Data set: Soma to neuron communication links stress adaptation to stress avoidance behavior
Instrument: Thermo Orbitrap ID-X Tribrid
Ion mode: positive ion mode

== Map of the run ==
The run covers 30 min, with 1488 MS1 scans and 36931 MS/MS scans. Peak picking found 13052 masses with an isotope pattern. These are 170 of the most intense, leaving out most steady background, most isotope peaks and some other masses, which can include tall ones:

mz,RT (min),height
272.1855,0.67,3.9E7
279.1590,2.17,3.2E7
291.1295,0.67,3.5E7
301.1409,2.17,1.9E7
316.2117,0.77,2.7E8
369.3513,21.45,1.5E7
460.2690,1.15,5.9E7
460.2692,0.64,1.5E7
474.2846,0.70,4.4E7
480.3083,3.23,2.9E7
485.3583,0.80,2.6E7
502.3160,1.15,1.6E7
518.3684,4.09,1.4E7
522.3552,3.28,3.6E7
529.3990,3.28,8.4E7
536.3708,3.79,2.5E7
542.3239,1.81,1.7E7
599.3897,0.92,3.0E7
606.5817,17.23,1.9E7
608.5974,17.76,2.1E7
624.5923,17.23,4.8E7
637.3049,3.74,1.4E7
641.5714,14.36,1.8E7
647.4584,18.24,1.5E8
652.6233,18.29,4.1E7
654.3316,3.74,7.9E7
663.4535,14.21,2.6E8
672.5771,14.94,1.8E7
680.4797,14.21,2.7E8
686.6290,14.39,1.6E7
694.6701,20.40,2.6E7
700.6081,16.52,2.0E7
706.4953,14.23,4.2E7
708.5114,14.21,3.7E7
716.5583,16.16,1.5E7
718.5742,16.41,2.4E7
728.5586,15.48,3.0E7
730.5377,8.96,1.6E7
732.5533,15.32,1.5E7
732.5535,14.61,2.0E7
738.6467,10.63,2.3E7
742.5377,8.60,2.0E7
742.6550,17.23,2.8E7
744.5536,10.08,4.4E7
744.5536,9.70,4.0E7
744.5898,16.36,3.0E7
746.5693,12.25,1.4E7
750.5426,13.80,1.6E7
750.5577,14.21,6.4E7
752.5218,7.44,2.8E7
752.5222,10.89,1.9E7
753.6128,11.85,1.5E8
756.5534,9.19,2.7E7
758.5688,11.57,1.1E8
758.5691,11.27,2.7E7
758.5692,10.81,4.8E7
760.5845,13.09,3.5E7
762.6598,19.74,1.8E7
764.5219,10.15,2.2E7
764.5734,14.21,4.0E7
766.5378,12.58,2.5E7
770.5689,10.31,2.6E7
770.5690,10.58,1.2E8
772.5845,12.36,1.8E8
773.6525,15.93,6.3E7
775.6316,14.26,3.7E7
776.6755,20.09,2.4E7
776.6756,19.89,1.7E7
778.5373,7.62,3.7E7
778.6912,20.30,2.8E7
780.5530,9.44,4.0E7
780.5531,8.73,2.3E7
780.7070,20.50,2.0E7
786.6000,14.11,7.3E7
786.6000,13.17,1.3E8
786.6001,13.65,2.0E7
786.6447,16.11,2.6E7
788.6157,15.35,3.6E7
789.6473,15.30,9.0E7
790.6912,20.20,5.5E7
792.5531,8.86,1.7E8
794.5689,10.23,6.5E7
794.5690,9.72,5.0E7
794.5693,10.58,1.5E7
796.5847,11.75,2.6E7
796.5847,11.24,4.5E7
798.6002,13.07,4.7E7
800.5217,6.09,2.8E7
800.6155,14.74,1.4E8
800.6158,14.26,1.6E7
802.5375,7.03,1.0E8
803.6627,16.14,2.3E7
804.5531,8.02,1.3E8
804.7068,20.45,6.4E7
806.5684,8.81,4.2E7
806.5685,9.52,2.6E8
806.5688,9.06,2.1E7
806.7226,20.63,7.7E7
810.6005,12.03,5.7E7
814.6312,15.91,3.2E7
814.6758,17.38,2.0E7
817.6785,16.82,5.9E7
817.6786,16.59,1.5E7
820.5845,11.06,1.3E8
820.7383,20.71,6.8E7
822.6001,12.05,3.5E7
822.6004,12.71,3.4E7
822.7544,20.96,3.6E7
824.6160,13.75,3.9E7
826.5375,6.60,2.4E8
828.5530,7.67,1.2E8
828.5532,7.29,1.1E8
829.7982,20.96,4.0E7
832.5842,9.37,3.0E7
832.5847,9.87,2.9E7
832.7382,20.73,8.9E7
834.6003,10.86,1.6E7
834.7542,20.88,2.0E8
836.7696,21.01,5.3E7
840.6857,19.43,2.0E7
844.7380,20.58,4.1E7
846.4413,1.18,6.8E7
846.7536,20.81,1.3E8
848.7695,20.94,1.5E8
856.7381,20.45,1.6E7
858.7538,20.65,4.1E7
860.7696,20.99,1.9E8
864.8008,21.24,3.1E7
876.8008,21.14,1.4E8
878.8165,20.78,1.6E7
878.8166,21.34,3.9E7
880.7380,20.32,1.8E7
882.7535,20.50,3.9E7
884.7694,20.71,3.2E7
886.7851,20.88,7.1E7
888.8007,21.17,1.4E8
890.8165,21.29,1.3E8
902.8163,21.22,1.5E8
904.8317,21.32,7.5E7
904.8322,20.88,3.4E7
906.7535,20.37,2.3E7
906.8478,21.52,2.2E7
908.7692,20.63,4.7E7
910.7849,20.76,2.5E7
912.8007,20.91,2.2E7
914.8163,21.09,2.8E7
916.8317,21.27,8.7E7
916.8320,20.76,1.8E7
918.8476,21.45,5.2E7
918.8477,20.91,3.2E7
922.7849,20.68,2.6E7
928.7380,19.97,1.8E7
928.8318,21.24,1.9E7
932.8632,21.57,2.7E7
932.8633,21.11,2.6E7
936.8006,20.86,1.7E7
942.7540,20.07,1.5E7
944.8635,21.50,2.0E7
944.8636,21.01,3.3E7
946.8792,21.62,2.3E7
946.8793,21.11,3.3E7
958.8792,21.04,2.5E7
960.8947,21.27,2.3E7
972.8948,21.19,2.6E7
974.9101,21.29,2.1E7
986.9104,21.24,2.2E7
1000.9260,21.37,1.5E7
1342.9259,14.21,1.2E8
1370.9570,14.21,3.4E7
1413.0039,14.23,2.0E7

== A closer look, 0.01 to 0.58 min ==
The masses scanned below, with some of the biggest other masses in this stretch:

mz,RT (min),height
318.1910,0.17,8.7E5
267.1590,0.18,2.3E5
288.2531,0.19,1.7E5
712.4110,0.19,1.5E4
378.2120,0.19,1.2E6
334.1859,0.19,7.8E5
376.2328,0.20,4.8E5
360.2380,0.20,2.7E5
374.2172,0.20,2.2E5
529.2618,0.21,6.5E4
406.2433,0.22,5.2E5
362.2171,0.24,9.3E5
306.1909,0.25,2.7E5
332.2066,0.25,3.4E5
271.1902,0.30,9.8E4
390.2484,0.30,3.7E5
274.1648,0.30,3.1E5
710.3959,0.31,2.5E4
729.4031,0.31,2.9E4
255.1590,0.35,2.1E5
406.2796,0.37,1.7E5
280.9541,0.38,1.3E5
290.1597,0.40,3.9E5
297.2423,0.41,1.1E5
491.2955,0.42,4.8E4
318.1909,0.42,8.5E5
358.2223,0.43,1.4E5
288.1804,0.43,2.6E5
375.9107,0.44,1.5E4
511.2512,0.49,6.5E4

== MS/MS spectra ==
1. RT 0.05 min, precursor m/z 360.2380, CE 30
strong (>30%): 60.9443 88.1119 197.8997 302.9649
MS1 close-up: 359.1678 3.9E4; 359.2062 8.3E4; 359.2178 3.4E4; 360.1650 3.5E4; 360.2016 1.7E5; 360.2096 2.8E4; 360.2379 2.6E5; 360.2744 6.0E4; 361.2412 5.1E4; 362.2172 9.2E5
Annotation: Tentative composition C18H34NO6+. A better scan would help confirm this. Much of the strong signal is not assigned to this ion. The spectrum may be mixed.

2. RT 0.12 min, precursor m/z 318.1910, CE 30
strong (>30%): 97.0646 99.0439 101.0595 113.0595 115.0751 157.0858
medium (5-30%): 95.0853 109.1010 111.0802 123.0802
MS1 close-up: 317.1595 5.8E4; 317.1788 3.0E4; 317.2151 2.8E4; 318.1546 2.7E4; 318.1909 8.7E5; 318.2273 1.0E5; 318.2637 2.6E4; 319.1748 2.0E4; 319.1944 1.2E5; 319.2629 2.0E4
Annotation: Composition C15H28NO6+; not identified further.
Assigned peaks: 157.0858 C8H13O3+; 123.0802 C8H11O+; 115.0751 C6H11O2+; 113.0595 C6H9O2+; 111.0802 C7H11O+; 109.1010 C8H13+; 101.0595 C5H9O2+; 99.0439 C5H7O2+; 97.0646 C6H9O+; 95.0853 C7H11+

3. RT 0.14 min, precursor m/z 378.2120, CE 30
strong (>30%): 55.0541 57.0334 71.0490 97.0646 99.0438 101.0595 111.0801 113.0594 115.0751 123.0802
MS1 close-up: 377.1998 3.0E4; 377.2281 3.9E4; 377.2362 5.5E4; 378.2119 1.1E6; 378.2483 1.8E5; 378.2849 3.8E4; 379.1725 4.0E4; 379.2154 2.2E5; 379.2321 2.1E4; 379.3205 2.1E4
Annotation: Composition C17H32NO8+; not identified further.
Assigned peaks: 123.0802 C8H11O+; 115.0751 C6H11O2+; 113.0594 C6H9O2+; 111.0801 C7H11O+; 101.0595 C5H9O2+; 99.0438 C5H7O2+; 97.0646 C6H9O+; 71.0490 C4H7O+; 57.0334 C3H5O+; 55.0541 C4H7+

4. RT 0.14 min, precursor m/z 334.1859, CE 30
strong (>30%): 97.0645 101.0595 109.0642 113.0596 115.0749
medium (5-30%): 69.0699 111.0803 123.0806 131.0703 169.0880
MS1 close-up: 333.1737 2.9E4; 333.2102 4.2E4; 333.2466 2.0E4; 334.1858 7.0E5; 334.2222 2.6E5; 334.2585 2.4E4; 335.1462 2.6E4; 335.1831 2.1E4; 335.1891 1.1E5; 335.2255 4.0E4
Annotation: Composition C15H28NO7+; not identified further.
Assigned peaks: 169.0880 C12H11N+•; 131.0703 C6H11O3+; 123.0806 C8H11O+; 115.0749 C6H11O2+; 113.0596 C6H9O2+; 111.0803 C7H11O+; 109.0642 C7H9O+; 101.0595 C5H9O2+; 97.0645 C6H9O+; 69.0699 C5H9+

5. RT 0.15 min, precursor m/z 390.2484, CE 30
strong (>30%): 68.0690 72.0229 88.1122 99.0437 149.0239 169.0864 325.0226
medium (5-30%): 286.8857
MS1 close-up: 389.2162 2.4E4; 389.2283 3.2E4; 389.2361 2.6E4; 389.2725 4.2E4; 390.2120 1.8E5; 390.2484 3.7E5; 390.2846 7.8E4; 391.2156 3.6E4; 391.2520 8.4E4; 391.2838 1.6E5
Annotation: Tentative composition C19H36NO7+. A better scan would help confirm this.
Assigned peaks: 169.0864 C9H13O3+; 149.0239 C8H5O3+; 99.0437 C5H7O2+; 88.1122 C5H14N+

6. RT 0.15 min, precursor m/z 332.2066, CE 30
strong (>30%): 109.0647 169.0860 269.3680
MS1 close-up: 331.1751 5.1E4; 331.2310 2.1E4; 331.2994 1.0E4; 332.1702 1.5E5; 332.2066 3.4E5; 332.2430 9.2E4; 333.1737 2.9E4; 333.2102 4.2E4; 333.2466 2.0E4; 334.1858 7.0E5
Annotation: Tentative composition C16H30NO6+.
Assigned peaks: 169.0860 C9H13O3+; 109.0647 C7H9O+

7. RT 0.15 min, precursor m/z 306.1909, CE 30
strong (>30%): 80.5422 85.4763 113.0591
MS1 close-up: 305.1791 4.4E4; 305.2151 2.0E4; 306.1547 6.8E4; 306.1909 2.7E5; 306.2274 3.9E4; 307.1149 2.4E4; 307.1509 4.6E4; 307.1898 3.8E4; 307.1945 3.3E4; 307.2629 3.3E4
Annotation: Composition C14H28NO6+; not identified further. A better scan would help confirm this.
Assigned peaks: 113.0591 C6H9O2+

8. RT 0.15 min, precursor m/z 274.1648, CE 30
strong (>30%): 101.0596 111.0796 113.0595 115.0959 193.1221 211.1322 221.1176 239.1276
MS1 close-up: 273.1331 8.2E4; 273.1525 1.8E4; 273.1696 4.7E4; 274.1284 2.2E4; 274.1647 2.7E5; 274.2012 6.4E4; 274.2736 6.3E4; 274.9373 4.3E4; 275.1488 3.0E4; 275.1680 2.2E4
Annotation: Ion C13H24NO5+, likely [M+NH4]+ of C13H20O5; structure open.
Assigned peaks: 239.1276 C13H19O4+ (H2O + NH3 lost); 221.1176 C13H17O3+ (2 H2O + NH3 lost); 211.1322 C12H19O3+ (CH5NO2 lost); 193.1221 C12H17O2+; 113.0595 C6H9O2+; 111.0796 C7H11O+; 101.0596 C5H9O2+
Chance of each structure for C13H20O5 [M+NH4]+: CC1CC(C)(C2OC(=O)C(C)C(O)C2C)OC1=O, p=0.19; CC(=O)C1(C)CC2(O)CC(C)(C(C)=O)OC2(C)O1, p=0.08; none of these, p=0.73

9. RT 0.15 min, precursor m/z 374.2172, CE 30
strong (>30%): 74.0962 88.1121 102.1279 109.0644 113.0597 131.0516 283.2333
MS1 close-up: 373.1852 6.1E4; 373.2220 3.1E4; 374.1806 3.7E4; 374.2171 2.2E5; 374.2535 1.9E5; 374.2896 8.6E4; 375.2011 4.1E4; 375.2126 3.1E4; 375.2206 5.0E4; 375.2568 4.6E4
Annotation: Tentative composition C18H32NO7+. A better scan would help confirm this. The spectrum may be mixed.
Assigned peaks: 113.0597 C6H9O2+; 109.0644 C7H9O+; 102.1279 C6H16N+; 88.1121 C5H14N+; 74.0962 C4H12N+

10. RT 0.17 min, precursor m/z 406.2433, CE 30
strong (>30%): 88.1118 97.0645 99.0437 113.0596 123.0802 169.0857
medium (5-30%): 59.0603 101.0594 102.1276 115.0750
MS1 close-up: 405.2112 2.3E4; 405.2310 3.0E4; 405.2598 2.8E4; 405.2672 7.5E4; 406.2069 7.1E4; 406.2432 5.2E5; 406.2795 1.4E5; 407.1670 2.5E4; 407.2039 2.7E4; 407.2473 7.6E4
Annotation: Tentative composition C19H36NO8+.
Assigned peaks: 169.0857 C9H13O3+; 123.0802 C8H11O+; 115.0750 C6H11O2+; 113.0596 C6H9O2+; 101.0594 C5H9O2+; 99.0437 C5H7O2+; 97.0645 C6H9O+

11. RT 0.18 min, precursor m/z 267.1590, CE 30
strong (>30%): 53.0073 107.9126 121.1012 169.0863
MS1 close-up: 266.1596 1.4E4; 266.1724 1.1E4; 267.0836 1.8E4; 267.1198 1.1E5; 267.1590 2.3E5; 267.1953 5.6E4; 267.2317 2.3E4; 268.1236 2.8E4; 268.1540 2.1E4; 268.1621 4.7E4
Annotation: Composition C15H23O4+; not identified further.
Assigned peaks: 169.0863 C9H13O3+ (C6H10O lost); 121.1012 C9H13+

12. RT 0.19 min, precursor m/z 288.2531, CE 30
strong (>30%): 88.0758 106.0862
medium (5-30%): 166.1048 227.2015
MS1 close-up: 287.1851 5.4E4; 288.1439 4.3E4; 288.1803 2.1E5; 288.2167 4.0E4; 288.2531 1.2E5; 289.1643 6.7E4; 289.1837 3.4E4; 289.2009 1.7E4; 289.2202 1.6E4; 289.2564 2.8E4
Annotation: [M+H]+ of C16H33NO3: Lauryl diethanolamide, CCCCCCCCCCCC(=O)N(CCO)CCO, or an isomer much like it.
Assigned peaks: 106.0862 C4H12NO2+; 88.0758 C4H10NO+
Chance of each structure for C16H33NO3 [M+H]+: Lauryl diethanolamide, CCCCCCCCCCCC(=O)N(CCO)CCO, p=0.16; none of these, p=0.84

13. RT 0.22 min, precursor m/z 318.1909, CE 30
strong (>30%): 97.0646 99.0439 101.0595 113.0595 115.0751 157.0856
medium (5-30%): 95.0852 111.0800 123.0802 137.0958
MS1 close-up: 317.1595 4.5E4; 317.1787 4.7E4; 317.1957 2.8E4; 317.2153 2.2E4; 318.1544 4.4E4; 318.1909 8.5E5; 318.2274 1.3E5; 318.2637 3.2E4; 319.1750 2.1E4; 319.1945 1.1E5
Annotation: Composition C15H28NO6+; not identified further.
Assigned peaks: 157.0856 C8H13O3+; 137.0958 C9H13O+; 123.0802 C8H11O+; 115.0751 C6H11O2+; 113.0595 C6H9O2+; 111.0800 C7H11O+; 101.0595 C5H9O2+; 99.0439 C5H7O2+; 97.0646 C6H9O+; 95.0852 C7H11+

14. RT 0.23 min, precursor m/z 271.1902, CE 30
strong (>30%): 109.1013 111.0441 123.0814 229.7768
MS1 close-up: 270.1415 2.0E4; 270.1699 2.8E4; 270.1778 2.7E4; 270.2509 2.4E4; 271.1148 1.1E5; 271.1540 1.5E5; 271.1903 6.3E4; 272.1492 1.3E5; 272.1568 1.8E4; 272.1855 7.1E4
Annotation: Composition C15H27O4+; not identified further.
Assigned peaks: 111.0441 C6H7O2+; 109.1013 C8H13+

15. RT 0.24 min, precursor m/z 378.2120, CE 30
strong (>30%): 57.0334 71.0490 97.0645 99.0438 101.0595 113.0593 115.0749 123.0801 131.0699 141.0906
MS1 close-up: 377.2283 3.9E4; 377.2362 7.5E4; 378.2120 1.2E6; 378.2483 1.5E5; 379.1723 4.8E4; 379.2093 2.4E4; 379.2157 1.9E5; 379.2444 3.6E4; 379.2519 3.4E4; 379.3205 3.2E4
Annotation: Composition C17H32NO8+; not identified further.
Assigned peaks: 141.0906 C8H13O2+; 131.0699 C6H11O3+; 123.0801 C8H11O+; 115.0749 C6H11O2+; 113.0593 C6H9O2+; 101.0595 C5H9O2+; 99.0438 C5H7O2+; 97.0645 C6H9O+; 71.0490 C4H7O+; 57.0334 C3H5O+

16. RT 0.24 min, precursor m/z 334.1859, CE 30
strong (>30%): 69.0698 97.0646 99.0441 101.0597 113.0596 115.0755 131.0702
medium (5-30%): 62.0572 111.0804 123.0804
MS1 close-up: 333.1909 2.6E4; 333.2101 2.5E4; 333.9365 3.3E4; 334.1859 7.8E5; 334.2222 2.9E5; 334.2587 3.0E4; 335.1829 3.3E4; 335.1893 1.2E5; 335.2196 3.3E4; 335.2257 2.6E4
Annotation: Composition C15H28NO7+; not identified further.
Assigned peaks: 131.0702 C6H11O3+; 123.0804 C8H11O+; 115.0755 C6H11O2+; 113.0596 C6H9O2+; 111.0804 C7H11O+; 101.0597 C5H9O2+; 99.0441 C5H7O2+; 97.0646 C6H9O+; 69.0698 C5H9+

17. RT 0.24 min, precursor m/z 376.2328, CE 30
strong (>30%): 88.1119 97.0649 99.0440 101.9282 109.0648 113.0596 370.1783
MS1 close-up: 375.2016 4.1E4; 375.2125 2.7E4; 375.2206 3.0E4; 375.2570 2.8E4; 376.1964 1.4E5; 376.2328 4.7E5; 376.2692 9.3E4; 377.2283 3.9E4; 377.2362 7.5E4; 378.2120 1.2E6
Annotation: Tentative composition C18H34NO7+.
Assigned peaks: 113.0596 C6H9O2+; 109.0648 C7H9O+; 99.0440 C5H7O2+; 97.0649 C6H9O+; 88.1119 C5H14N+

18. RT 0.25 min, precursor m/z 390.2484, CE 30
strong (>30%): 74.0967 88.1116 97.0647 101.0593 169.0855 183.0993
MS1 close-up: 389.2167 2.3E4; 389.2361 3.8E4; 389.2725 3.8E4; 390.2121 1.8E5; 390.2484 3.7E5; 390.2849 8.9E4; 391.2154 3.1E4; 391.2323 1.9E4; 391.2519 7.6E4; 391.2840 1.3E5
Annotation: Tentative composition C19H36NO7+.
Assigned peaks: 169.0855 C9H13O3+; 101.0593 C5H9O2+; 97.0647 C6H9O+; 88.1116 C5H14N+; 74.0967 C4H12N+

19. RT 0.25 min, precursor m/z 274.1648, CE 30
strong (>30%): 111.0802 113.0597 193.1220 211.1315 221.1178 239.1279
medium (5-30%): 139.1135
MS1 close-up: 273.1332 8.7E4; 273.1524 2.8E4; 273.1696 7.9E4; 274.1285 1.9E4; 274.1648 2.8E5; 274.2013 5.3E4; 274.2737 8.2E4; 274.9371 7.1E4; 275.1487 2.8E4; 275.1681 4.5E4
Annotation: Ion C13H24NO5+, likely [M+NH4]+ of C13H20O5; structure open.
Assigned peaks: 239.1279 C13H19O4+ (H2O + NH3 lost); 211.1315 C12H19O3+ (CH5NO2 lost); 193.1220 C12H17O2+; 113.0597 C6H9O2+; 111.0802 C7H11O+

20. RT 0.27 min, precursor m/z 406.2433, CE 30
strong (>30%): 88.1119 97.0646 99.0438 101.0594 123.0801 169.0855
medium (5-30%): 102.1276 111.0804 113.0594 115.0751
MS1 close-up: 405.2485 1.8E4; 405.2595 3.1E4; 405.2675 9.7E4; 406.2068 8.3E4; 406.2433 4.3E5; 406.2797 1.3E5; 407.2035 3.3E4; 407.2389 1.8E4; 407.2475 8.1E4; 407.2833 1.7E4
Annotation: Tentative composition C19H36NO8+.
Assigned peaks: 169.0855 C9H13O3+; 123.0801 C8H11O+; 115.0751 C6H11O2+; 113.0594 C6H9O2+; 111.0804 C7H11O+; 101.0594 C5H9O2+; 99.0438 C5H7O2+; 97.0646 C6H9O+

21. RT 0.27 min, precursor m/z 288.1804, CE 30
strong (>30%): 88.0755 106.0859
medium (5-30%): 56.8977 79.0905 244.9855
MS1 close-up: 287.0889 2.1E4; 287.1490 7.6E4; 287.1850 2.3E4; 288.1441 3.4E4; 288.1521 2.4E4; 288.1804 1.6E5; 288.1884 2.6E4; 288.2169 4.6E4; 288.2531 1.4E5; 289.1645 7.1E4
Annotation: Composition C14H26NO5+; not identified further.
Assigned peaks: 106.0859 C4H12NO2+; 88.0755 C4H10NO+

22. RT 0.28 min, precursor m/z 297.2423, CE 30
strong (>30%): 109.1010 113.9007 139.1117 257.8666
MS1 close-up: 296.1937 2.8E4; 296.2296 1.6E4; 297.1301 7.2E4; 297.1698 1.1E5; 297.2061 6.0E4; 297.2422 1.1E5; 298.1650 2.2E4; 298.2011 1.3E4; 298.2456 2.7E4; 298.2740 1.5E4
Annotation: Composition C18H33O3+; not identified further.
Assigned peaks: 139.1117 C9H15O+; 109.1010 C8H13+

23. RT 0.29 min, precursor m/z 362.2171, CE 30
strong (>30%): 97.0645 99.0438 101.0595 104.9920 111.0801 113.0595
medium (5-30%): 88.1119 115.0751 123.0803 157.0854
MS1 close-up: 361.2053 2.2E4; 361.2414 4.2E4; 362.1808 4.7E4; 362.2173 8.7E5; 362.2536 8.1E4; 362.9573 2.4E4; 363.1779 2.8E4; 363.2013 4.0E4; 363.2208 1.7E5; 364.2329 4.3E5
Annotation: Composition C17H32NO7+; not identified further.
Assigned peaks: 157.0854 C8H13O3+; 123.0803 C8H11O+; 115.0751 C6H11O2+; 113.0595 C6H9O2+; 111.0801 C7H11O+; 101.0595 C5H9O2+; 99.0438 C5H7O2+; 97.0645 C6H9O+

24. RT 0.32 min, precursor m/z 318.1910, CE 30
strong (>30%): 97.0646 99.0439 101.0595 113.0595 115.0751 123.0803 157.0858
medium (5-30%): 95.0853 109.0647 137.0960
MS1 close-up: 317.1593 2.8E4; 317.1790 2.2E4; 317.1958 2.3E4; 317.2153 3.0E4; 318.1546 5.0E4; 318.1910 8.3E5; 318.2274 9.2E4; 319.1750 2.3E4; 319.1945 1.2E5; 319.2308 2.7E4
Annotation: Composition C15H28NO6+; not identified further.
Assigned peaks: 157.0858 C8H13O3+; 137.0960 C9H13O+; 123.0803 C8H11O+; 115.0751 C6H11O2+; 113.0595 C6H9O2+; 109.0647 C7H9O+; 101.0595 C5H9O2+; 99.0439 C5H7O2+; 97.0646 C6H9O+; 95.0853 C7H11+

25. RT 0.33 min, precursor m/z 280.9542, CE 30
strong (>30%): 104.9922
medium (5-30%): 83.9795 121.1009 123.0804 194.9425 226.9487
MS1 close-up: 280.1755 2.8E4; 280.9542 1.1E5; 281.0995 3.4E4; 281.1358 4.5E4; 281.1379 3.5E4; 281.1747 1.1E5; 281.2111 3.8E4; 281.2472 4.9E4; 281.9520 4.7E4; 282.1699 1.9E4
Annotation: No formula scored well. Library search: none. The spectrum may be mixed.

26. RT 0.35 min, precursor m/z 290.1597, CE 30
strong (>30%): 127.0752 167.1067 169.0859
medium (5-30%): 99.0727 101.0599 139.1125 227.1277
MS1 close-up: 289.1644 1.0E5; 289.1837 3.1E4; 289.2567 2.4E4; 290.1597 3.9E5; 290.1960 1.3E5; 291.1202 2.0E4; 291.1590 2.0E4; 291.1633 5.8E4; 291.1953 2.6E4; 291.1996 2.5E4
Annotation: Ion C13H24NO6+, likely [M+NH4]+ of C13H20O6; structure open.
Assigned peaks: 227.1277 C12H19O4+ (CH5NO2 lost); 169.0859 C9H13O3+; 167.1067 C10H15O2+; 127.0752 C7H11O2+; 101.0599 C5H9O2+

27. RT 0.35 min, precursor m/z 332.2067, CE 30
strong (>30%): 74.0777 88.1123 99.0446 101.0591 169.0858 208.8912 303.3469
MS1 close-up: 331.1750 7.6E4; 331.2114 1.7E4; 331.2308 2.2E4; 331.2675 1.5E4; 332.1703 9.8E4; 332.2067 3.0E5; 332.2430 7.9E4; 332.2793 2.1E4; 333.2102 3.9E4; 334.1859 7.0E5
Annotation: Composition C16H30NO6+; not identified further. This ion alone may not settle the call.
Assigned peaks: 169.0858 C9H13O3+; 101.0591 C5H9O2+; 99.0446 C5H7O2+; 88.1123 C5H14N+

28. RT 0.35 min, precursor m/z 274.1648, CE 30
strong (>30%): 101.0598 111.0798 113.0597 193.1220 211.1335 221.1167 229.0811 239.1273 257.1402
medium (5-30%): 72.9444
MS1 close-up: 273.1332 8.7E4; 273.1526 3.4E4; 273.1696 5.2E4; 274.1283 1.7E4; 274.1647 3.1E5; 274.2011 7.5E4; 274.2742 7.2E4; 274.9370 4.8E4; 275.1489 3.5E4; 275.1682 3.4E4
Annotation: Ion C13H24NO5+, likely [M+NH4]+ of C13H20O5; structure open.
Assigned peaks: 239.1273 C13H19O4+ (H2O + NH3 lost); 221.1167 C13H17O3+ (2 H2O + NH3 lost); 193.1220 C12H17O2+; 113.0597 C6H9O2+; 111.0798 C7H11O+; 101.0598 C5H9O2+
Chance of each structure for C13H20O5 [M+NH4]+: CC1CC(C)(C2OC(=O)C(C)C(O)C2C)OC1=O, p=0.19; CC(=O)C1(C)CC2(O)CC(C)(C(C)=O)OC2(C)O1, p=0.08; none of these, p=0.73

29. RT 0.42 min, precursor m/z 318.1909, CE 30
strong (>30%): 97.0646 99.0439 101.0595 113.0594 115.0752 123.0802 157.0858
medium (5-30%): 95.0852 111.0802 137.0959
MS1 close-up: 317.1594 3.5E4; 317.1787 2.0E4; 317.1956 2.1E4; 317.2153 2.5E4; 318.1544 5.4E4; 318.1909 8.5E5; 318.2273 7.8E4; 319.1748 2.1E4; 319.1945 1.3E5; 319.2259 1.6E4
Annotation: Composition C15H28NO6+; not identified further.
Assigned peaks: 157.0858 C8H13O3+; 137.0959 C9H13O+; 123.0802 C8H11O+; 115.0752 C6H11O2+; 113.0594 C6H9O2+; 111.0802 C7H11O+; 101.0595 C5H9O2+; 99.0439 C5H7O2+; 97.0646 C6H9O+; 95.0852 C7H11+

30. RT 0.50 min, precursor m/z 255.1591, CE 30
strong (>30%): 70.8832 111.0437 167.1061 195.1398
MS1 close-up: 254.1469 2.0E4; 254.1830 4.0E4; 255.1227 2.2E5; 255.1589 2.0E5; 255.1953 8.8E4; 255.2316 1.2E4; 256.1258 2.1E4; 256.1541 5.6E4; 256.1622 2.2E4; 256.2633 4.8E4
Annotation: Tentative composition C14H23O4+. The spectrum may be mixed.
Assigned peaks: 167.1061 C10H15O2+ (C4H8O2 lost); 111.0437 C6H7O2+

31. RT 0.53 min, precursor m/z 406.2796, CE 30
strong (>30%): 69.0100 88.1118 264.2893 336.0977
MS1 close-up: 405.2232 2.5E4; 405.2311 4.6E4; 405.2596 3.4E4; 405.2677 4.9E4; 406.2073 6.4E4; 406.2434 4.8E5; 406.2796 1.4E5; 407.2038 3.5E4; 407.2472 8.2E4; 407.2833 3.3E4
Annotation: Tentative composition C20H40NO7+. A better scan would help confirm this. The spectrum may be mixed.

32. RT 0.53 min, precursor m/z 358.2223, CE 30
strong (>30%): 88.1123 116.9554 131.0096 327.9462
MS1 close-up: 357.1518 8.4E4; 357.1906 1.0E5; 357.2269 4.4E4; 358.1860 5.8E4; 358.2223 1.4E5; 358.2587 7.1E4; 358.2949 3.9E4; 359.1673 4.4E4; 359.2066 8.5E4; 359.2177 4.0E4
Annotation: Tentative composition C18H32NO6+. A better scan would help confirm this. Much of the strong signal is not assigned to this ion. The spectrum may be mixed.

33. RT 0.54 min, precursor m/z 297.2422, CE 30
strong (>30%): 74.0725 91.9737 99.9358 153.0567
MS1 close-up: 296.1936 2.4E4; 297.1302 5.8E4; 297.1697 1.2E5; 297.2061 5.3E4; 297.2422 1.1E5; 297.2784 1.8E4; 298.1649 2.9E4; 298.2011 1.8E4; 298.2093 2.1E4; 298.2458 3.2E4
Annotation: Composition C18H33O3+; not identified further. A better scan would help confirm this. The spectrum may be mixed.

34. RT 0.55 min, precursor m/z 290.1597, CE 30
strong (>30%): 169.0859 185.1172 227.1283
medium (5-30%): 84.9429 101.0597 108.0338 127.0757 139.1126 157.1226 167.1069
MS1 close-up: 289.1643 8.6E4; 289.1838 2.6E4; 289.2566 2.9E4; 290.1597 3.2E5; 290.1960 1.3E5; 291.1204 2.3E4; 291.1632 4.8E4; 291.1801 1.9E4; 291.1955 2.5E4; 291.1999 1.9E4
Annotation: Ion C13H24NO6+, likely [M+NH4]+ of C13H20O6; structure open.
Assigned peaks: 227.1283 C12H19O4+ (CH5NO2 lost); 185.1172 C10H17O3+; 169.0859 C9H13O3+; 167.1069 C10H15O2+; 157.1226 C9H17O2+; 127.0757 C7H11O2+; 101.0597 C5H9O2+
Chance of each structure for C13H20O6 [M+NH4]+: 6,8-dioxotridecanedioic acid, O=C(O)CCCCC(=O)CC(=O)CCCCC(=O)O, p=0.05; CCC1CC(=O)OC(C)CC(=O)OC(C)CC(=O)O1, p=0.03; CC(C)(CC(=O)CC(=O)CC(C)(C)C(=O)O)C(=O)O (in silico), p=0.03; none of these, p=0.89

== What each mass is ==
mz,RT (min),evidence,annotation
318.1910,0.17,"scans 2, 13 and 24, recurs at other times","C15H28NO6+ (perhaps background, or a peak's tail)"
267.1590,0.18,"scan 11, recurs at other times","C15H23O4+ (perhaps background, or a peak's tail)"
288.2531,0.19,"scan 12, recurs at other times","Lauryl diethanolamide or an isomer, C16H33NO3 [M+H]+, usually a lab contaminant (perhaps background, or a peak's tail)"
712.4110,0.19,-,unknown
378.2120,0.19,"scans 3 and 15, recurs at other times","C17H32NO8+ (perhaps background, or a peak's tail)"
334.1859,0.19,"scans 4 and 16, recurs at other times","C15H28NO7+ (perhaps background, or a peak's tail)"
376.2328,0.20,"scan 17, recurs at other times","tentatively C18H34NO7+ (perhaps background, or a peak's tail)"
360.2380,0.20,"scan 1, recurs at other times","tentatively C18H34NO6+ (the spectrum may be mixed) (perhaps background, or a peak's tail)"
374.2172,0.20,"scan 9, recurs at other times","tentatively C18H32NO7+ (the spectrum may be mixed) (perhaps background, or a peak's tail)"
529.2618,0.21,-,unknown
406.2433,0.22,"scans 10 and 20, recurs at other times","tentatively C19H36NO8+ (perhaps background, or a peak's tail)"
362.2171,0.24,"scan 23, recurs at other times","C17H32NO7+ (perhaps background, or a peak's tail)"
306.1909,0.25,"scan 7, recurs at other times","probably C14H28NO6+ (perhaps background, or a peak's tail)"
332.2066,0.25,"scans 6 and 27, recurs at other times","tentatively C16H30NO6+ (perhaps background, or a peak's tail)"
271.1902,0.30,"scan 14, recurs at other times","C15H27O4+ (perhaps background, or a peak's tail)"
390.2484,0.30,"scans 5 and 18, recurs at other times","tentatively C19H36NO7+ (perhaps background, or a peak's tail)"
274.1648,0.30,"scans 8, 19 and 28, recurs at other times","probably C13H20O5 [M+NH4]+ (perhaps background, or a peak's tail)"
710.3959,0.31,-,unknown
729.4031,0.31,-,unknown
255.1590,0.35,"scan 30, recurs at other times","tentatively C14H23O4+ (the spectrum may be mixed) (perhaps background, or a peak's tail)"
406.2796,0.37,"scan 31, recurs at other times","tentatively C20H40NO7+ (the spectrum may be mixed) (perhaps background, or a peak's tail)"
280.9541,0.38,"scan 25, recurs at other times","unknown (perhaps background, or a peak's tail)"
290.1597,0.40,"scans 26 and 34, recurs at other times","probably C13H20O6 [M+NH4]+ (perhaps background, or a peak's tail)"
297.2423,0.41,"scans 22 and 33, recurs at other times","C18H33O3+ (perhaps background, or a peak's tail)"
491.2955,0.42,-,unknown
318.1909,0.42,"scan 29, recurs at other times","C15H28NO6+ (perhaps background, or a peak's tail)"
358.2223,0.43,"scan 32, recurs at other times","tentatively C18H32NO6+ (the spectrum may be mixed) (perhaps background, or a peak's tail)"
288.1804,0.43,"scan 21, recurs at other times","C14H26NO5+ (perhaps background, or a peak's tail)"
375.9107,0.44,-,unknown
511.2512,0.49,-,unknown